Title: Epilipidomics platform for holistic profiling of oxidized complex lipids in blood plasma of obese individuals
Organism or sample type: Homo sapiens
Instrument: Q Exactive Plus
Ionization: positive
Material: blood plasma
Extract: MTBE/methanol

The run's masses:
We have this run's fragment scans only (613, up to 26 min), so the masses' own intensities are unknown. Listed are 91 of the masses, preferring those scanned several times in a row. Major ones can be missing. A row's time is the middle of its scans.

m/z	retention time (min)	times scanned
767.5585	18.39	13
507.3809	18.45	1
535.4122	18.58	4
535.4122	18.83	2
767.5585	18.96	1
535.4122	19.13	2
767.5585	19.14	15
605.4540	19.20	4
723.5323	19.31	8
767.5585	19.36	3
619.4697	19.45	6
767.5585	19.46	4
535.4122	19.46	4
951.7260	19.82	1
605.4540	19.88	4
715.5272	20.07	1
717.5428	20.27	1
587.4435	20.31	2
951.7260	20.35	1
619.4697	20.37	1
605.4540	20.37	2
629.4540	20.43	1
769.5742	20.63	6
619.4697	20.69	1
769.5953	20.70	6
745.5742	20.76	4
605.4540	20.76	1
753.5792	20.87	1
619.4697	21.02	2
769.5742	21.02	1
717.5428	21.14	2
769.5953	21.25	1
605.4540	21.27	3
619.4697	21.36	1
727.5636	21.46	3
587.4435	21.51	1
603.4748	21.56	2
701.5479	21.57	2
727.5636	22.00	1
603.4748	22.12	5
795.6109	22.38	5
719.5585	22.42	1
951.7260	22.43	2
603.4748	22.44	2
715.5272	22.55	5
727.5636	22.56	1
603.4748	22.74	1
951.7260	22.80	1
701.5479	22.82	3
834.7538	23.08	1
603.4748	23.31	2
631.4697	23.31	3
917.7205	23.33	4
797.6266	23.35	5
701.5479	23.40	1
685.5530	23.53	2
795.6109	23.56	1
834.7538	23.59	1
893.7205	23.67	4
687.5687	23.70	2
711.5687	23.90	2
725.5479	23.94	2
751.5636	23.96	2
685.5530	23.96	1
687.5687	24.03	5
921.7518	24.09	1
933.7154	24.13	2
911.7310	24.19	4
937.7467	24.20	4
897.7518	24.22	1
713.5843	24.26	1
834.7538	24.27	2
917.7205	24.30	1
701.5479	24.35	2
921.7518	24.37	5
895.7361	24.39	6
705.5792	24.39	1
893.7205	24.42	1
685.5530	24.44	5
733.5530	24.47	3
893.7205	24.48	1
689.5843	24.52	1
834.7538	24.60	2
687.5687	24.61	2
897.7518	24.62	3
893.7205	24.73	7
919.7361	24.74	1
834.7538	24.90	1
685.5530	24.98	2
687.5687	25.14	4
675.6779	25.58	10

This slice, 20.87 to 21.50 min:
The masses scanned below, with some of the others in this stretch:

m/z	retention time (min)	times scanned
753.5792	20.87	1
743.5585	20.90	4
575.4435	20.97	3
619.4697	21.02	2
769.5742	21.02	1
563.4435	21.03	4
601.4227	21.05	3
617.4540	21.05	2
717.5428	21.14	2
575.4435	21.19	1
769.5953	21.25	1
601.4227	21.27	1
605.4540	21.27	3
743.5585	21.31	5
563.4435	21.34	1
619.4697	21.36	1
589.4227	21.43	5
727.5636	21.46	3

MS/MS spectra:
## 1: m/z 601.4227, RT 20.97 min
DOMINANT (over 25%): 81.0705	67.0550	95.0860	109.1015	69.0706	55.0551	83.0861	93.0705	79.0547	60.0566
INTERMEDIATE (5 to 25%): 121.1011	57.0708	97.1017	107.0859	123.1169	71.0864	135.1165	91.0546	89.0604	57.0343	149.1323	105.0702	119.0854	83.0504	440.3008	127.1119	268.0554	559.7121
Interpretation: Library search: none. No confident formula. Fragments with one fitting formula: 127.1119 C8H15O+, 123.1169 C9H15+, 109.1015 C8H13+, 107.0859 C8H11+, 105.0702 C8H9+, 97.1017 C7H13+, 95.0860 C7H11+, 93.0705 C7H9+, 91.0546 C7H7+, 89.0604 C4H9O2+, 83.0861 C6H11+, 81.0705 C6H9+, 79.0547 C6H7+, 69.0706 C5H9+.

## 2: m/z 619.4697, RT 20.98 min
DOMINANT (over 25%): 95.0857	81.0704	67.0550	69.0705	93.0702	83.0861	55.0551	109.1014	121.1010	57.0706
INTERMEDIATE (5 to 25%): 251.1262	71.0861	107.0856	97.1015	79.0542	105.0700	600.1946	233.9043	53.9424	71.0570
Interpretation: A weak lead: PA O-31:1, C34H67O7P, [M+H]+. This scan alone may not settle the call.
Peaks: 55.0551: C4H7+; 57.0706: C4H9+; 67.0550: C5H7+; 69.0705: C5H9+; 71.0861: C5H11+; 79.0542: C6H7+; 81.0704: C6H9+; 83.0861: C6H11+; 93.0702: C7H9+; 95.0857: C7H11+; 97.1015: C7H13+; 105.0700: C8H9+; 107.0856: C8H11+; 109.1014: C8H13+; 121.1010: C9H13+

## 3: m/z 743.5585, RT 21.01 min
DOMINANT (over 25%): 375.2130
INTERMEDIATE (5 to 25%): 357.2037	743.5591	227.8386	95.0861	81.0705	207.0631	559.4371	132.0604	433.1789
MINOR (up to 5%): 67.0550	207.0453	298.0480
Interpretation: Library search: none. No confident formula. Fragments with one fitting formula: 95.0861 C7H11+, 81.0705 C6H9+.

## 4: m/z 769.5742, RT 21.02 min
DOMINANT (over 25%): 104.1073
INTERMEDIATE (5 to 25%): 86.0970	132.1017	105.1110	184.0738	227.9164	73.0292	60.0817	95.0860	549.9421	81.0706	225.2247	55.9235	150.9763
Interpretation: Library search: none. No confident formula. Fragments with one fitting formula: 104.1073 C5H14NO+, 95.0860 C7H11+, 86.0970 C5H12N+, 81.0706 C6H9+, 73.0292 C3H5O2+.

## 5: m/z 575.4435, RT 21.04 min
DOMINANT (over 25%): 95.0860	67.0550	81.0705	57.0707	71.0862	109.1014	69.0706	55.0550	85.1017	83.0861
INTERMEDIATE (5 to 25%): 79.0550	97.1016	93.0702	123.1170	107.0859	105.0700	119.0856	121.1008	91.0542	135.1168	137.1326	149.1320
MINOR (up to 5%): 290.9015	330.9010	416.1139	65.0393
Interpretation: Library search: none. Formula candidates: C32H64O6P+ 0.52. Top candidate: [M+H]+ of C32H63O6P. If C32H64O6P+: assigned product ions: 137.1326 C10H17+, 135.1168 C10H15+, 123.1170 C9H15+, 121.1008 C9H13+, 119.0856 C9H11+, 109.1014 C8H13+, 107.0859 C8H11+, 105.0700 C8H9+, 97.1016 C7H13+, 95.0860 C7H11+, 93.0702 C7H9+, 91.0542 C7H7+, 85.1017 C6H13+, 83.0861 C6H11+, 81.0705 C6H9+, 79.0550 C6H7+, 71.0862 C5H11+, 69.0706 C5H9+, 67.0550 C5H7+, 65.0393 C5H5+, 57.0707 C4H9+, 55.0550 C4H7+.

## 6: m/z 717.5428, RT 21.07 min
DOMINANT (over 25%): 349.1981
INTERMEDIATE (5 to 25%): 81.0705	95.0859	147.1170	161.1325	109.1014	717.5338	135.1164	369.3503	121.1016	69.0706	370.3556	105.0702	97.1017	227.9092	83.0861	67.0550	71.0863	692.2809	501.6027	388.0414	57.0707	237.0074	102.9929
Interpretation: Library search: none. No confident formula. Fragments with one fitting formula: 147.1170 C11H15+, 121.1016 C9H13+, 109.1014 C8H13+, 105.0702 C8H9+, 97.1017 C7H13+, 95.0859 C7H11+, 83.0861 C6H11+, 81.0705 C6H9+, 71.0863 C5H11+, 69.0706 C5H9+.

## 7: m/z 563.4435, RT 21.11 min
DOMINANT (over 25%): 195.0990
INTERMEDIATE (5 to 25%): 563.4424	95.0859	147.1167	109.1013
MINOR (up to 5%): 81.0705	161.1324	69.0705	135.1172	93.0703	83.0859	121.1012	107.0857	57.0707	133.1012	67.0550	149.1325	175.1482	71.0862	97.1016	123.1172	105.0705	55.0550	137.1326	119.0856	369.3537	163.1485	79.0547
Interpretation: Ion formula probably C36H60NaO3+.

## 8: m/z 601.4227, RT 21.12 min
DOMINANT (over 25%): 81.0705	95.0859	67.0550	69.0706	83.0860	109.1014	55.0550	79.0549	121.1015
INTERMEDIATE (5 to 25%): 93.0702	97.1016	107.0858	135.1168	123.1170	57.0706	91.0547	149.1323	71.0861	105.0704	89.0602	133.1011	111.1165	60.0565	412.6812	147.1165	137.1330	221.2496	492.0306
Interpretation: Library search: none. Formula candidates: C33H62O7P+ 0.47. Fragments with one fitting formula: 137.1330 C10H17+, 123.1170 C9H15+, 121.1015 C9H13+, 109.1014 C8H13+, 107.0858 C8H11+, 105.0704 C8H9+, 97.1016 C7H13+, 95.0859 C7H11+, 93.0702 C7H9+, 91.0547 C7H7+, 89.0602 C4H9O2+, 83.0860 C6H11+, 81.0705 C6H9+, 79.0549 C6H7+, 71.0861 C5H11+, 69.0706 C5H9+, 67.0550 C5H7+.

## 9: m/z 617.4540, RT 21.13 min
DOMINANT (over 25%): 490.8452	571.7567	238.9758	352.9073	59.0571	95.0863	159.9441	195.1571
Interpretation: Ion formula probably C34H66O7P+. This scan alone may not settle the call. Much of the strong signal is not assigned to this ion.

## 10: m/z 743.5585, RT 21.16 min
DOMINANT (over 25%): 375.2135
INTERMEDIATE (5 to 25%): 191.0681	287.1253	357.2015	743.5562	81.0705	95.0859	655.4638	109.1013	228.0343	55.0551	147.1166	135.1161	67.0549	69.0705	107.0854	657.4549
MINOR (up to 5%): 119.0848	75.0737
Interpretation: Ion formula probably C47H76NaO5+.

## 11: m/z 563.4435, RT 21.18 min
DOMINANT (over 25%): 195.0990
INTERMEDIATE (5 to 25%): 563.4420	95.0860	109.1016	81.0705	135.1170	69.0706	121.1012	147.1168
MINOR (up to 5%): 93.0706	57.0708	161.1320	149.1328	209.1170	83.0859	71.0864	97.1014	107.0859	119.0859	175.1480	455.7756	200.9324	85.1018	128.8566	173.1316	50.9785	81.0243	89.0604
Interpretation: Ion formula probably C36H60NaO3+. Class: Steroids and steroid derivatives.
Peaks: 57.0708: C4H9+; 69.0706: C5H9+; 81.0705: C6H9+; 83.0859: C6H11+; 93.0706: C7H9+; 95.0860: C7H11+; 109.1016: C8H13+; 121.1012: C9H13+; 135.1170: C10H15+; 147.1168: C11H15+; 149.1328: C11H17+; 195.0990: C9H16NaO3+; 563.4420: C36H60NaO3+ (precursor)
Possible structures for C36H60O3 [M+Na]+ (probability): CC(C)CCCC(C)C1CCC2C3CC=C4CC(OC(=O)CCCCCCCC=O)CCC4(C)C3CCC12C: 34%; CC(=O)CCCCCCC(=O)OC1CCC2(C)C(=CCC3C2CCC2(C)C(C(C)CCCC(C)C)CCC32)C1: 7%; something else: 59%

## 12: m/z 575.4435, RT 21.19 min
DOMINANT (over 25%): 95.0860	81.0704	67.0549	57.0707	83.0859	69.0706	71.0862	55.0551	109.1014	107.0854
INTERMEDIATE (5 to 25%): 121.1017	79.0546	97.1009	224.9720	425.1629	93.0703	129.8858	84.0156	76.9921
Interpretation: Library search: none. Formula candidates: C32H64O6P+ 0.52. Top candidate: [M+H]+ of C32H63O6P. If C32H64O6P+: fragment formulas: 121.1017 C9H13+, 109.1014 C8H13+, 107.0854 C8H11+, 97.1009 C7H13+, 95.0860 C7H11+, 93.0703 C7H9+, 83.0859 C6H11+, 81.0704 C6H9+, 79.0546 C6H7+, 71.0862 C5H11+, 69.0706 C5H9+, 67.0549 C5H7+, 57.0707 C4H9+, 55.0551 C4H7+.

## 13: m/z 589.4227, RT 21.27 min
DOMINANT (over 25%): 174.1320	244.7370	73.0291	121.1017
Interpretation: Ion formula probably C32H62O7P+. This scan alone may not settle the call.

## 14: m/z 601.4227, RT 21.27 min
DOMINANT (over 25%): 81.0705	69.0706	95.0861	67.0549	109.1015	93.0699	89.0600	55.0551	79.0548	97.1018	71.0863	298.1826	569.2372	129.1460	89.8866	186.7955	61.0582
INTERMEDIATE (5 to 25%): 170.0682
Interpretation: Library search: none. No confident formula. Fragments with one fitting formula: 109.1015 C8H13+, 97.1018 C7H13+, 95.0861 C7H11+, 93.0699 C7H9+, 89.0600 C4H9O2+, 81.0705 C6H9+, 79.0548 C6H7+, 69.0706 C5H9+, 67.0549 C5H7+.

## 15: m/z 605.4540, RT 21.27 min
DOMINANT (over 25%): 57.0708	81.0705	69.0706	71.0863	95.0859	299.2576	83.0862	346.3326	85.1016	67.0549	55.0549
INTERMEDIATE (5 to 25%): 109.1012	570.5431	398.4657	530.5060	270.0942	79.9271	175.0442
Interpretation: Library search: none. No confident formula. Fragments with one fitting formula: 109.1012 C8H13+, 95.0859 C7H11+, 85.1016 C6H13+, 83.0862 C6H11+, 81.0705 C6H9+, 69.0706 C5H9+, 67.0549 C5H7+, 55.0549 C4H7+.

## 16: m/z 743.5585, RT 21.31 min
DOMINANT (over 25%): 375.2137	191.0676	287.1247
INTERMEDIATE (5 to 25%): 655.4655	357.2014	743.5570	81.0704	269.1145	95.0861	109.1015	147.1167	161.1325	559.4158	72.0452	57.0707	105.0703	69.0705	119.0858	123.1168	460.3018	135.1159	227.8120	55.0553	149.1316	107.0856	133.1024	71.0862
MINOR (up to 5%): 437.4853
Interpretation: Ion formula probably C47H76NaO5+.

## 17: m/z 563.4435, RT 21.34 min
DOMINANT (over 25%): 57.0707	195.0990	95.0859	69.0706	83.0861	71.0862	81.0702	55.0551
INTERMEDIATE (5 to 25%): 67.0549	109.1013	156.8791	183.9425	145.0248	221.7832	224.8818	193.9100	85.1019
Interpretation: Likely formula C36H60O3 ([M+Na]+, ion C36H60NaO3+). Class: Steroids and steroid derivatives. This scan alone may not settle the call.
Peaks: 55.0551: C4H7+; 57.0707: C4H9+; 67.0549: C5H7+; 69.0706: C5H9+; 71.0862: C5H11+; 81.0702: C6H9+; 83.0861: C6H11+; 85.1019: C6H13+; 95.0859: C7H11+; 109.1013: C8H13+; 195.0990: C9H16NaO3+
Possible structures for C36H60O3 [M+Na]+ (probability): CC(=O)CCCCCCC(=O)OC1CCC2(C)C(=CCC3C2CCC2(C)C(C(C)CCCC(C)C)CCC32)C1: 12%; CC(C)CCCC(C)C1CCC2C3CC=C4CC(OC(=O)CCCCCCCC=O)CCC4(C)C3CCC12C: 11%; something else: 77%

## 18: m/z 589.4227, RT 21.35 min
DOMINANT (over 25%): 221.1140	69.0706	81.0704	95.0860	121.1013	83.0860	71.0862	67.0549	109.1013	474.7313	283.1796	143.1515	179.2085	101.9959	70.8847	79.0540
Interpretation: Ion formula probably C32H62O7P+. This scan alone may not settle the call.
Peaks: 67.0549: C5H7+; 69.0706: C5H9+; 71.0862: C5H11+; 79.0540: C6H7+; 81.0704: C6H9+; 83.0860: C6H11+; 95.0860: C7H11+; 109.1013: C8H13+; 121.1013: C9H13+

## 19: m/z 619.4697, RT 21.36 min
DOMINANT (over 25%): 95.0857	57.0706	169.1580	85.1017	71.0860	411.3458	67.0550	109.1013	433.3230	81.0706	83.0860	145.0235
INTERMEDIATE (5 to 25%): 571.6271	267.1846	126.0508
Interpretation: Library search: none. No confident formula. Fragments with one fitting formula: 109.1013 C8H13+, 95.0857 C7H11+, 85.1017 C6H13+, 83.0860 C6H11+, 81.0706 C6H9+, 71.0860 C5H11+, 67.0550 C5H7+.

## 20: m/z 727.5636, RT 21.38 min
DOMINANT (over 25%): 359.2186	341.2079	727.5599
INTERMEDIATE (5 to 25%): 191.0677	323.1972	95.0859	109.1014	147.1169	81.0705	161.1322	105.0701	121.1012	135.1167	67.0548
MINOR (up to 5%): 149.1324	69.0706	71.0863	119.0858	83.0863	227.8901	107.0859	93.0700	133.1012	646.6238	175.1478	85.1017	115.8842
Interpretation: Ion formula probably C47H76NaO4+.

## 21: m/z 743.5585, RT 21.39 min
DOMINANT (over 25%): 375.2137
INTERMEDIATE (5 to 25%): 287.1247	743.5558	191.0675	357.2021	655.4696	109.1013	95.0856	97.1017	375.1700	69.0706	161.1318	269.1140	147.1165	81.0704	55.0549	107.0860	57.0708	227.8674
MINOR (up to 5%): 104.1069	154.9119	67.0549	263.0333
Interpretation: Ion formula probably C47H76NaO5+.

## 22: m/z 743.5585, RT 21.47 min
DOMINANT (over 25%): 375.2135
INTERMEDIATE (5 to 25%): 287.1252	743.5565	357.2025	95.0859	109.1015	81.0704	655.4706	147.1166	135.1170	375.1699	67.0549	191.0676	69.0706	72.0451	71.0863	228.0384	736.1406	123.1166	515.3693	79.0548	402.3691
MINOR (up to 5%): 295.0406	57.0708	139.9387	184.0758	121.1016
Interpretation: Ion formula probably C47H76NaO5+.

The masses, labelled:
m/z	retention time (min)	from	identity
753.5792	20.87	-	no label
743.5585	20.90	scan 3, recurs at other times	no label (perhaps background, or a peak's tail)
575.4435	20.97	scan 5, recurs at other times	no label (perhaps background, or a peak's tail)
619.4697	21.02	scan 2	tentatively PA O-31:1, C34H67O7P [M+H]+
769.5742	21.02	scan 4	no label
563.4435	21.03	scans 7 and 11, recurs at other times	tentatively C36H60NaO3+ (perhaps background, or a peak's tail)
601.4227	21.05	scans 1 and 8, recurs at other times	no label (perhaps background, or a peak's tail)
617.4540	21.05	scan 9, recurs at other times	tentatively C34H66O7P+ (the spectrum may be mixed) (perhaps background, or a peak's tail)
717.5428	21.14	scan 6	no label
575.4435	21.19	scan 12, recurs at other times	no label (perhaps background, or a peak's tail)
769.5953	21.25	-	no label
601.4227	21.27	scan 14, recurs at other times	no label (perhaps background, or a peak's tail)
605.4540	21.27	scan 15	no label
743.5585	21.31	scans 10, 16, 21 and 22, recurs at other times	tentatively C47H76NaO5+ (perhaps background, or a peak's tail)
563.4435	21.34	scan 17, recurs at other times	probably C36H60O3 [M+Na]+ (perhaps background, or a peak's tail)
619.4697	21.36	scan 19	no label
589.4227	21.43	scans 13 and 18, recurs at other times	tentatively C32H62O7P+ (perhaps background, or a peak's tail)
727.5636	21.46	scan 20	tentatively C47H76NaO4+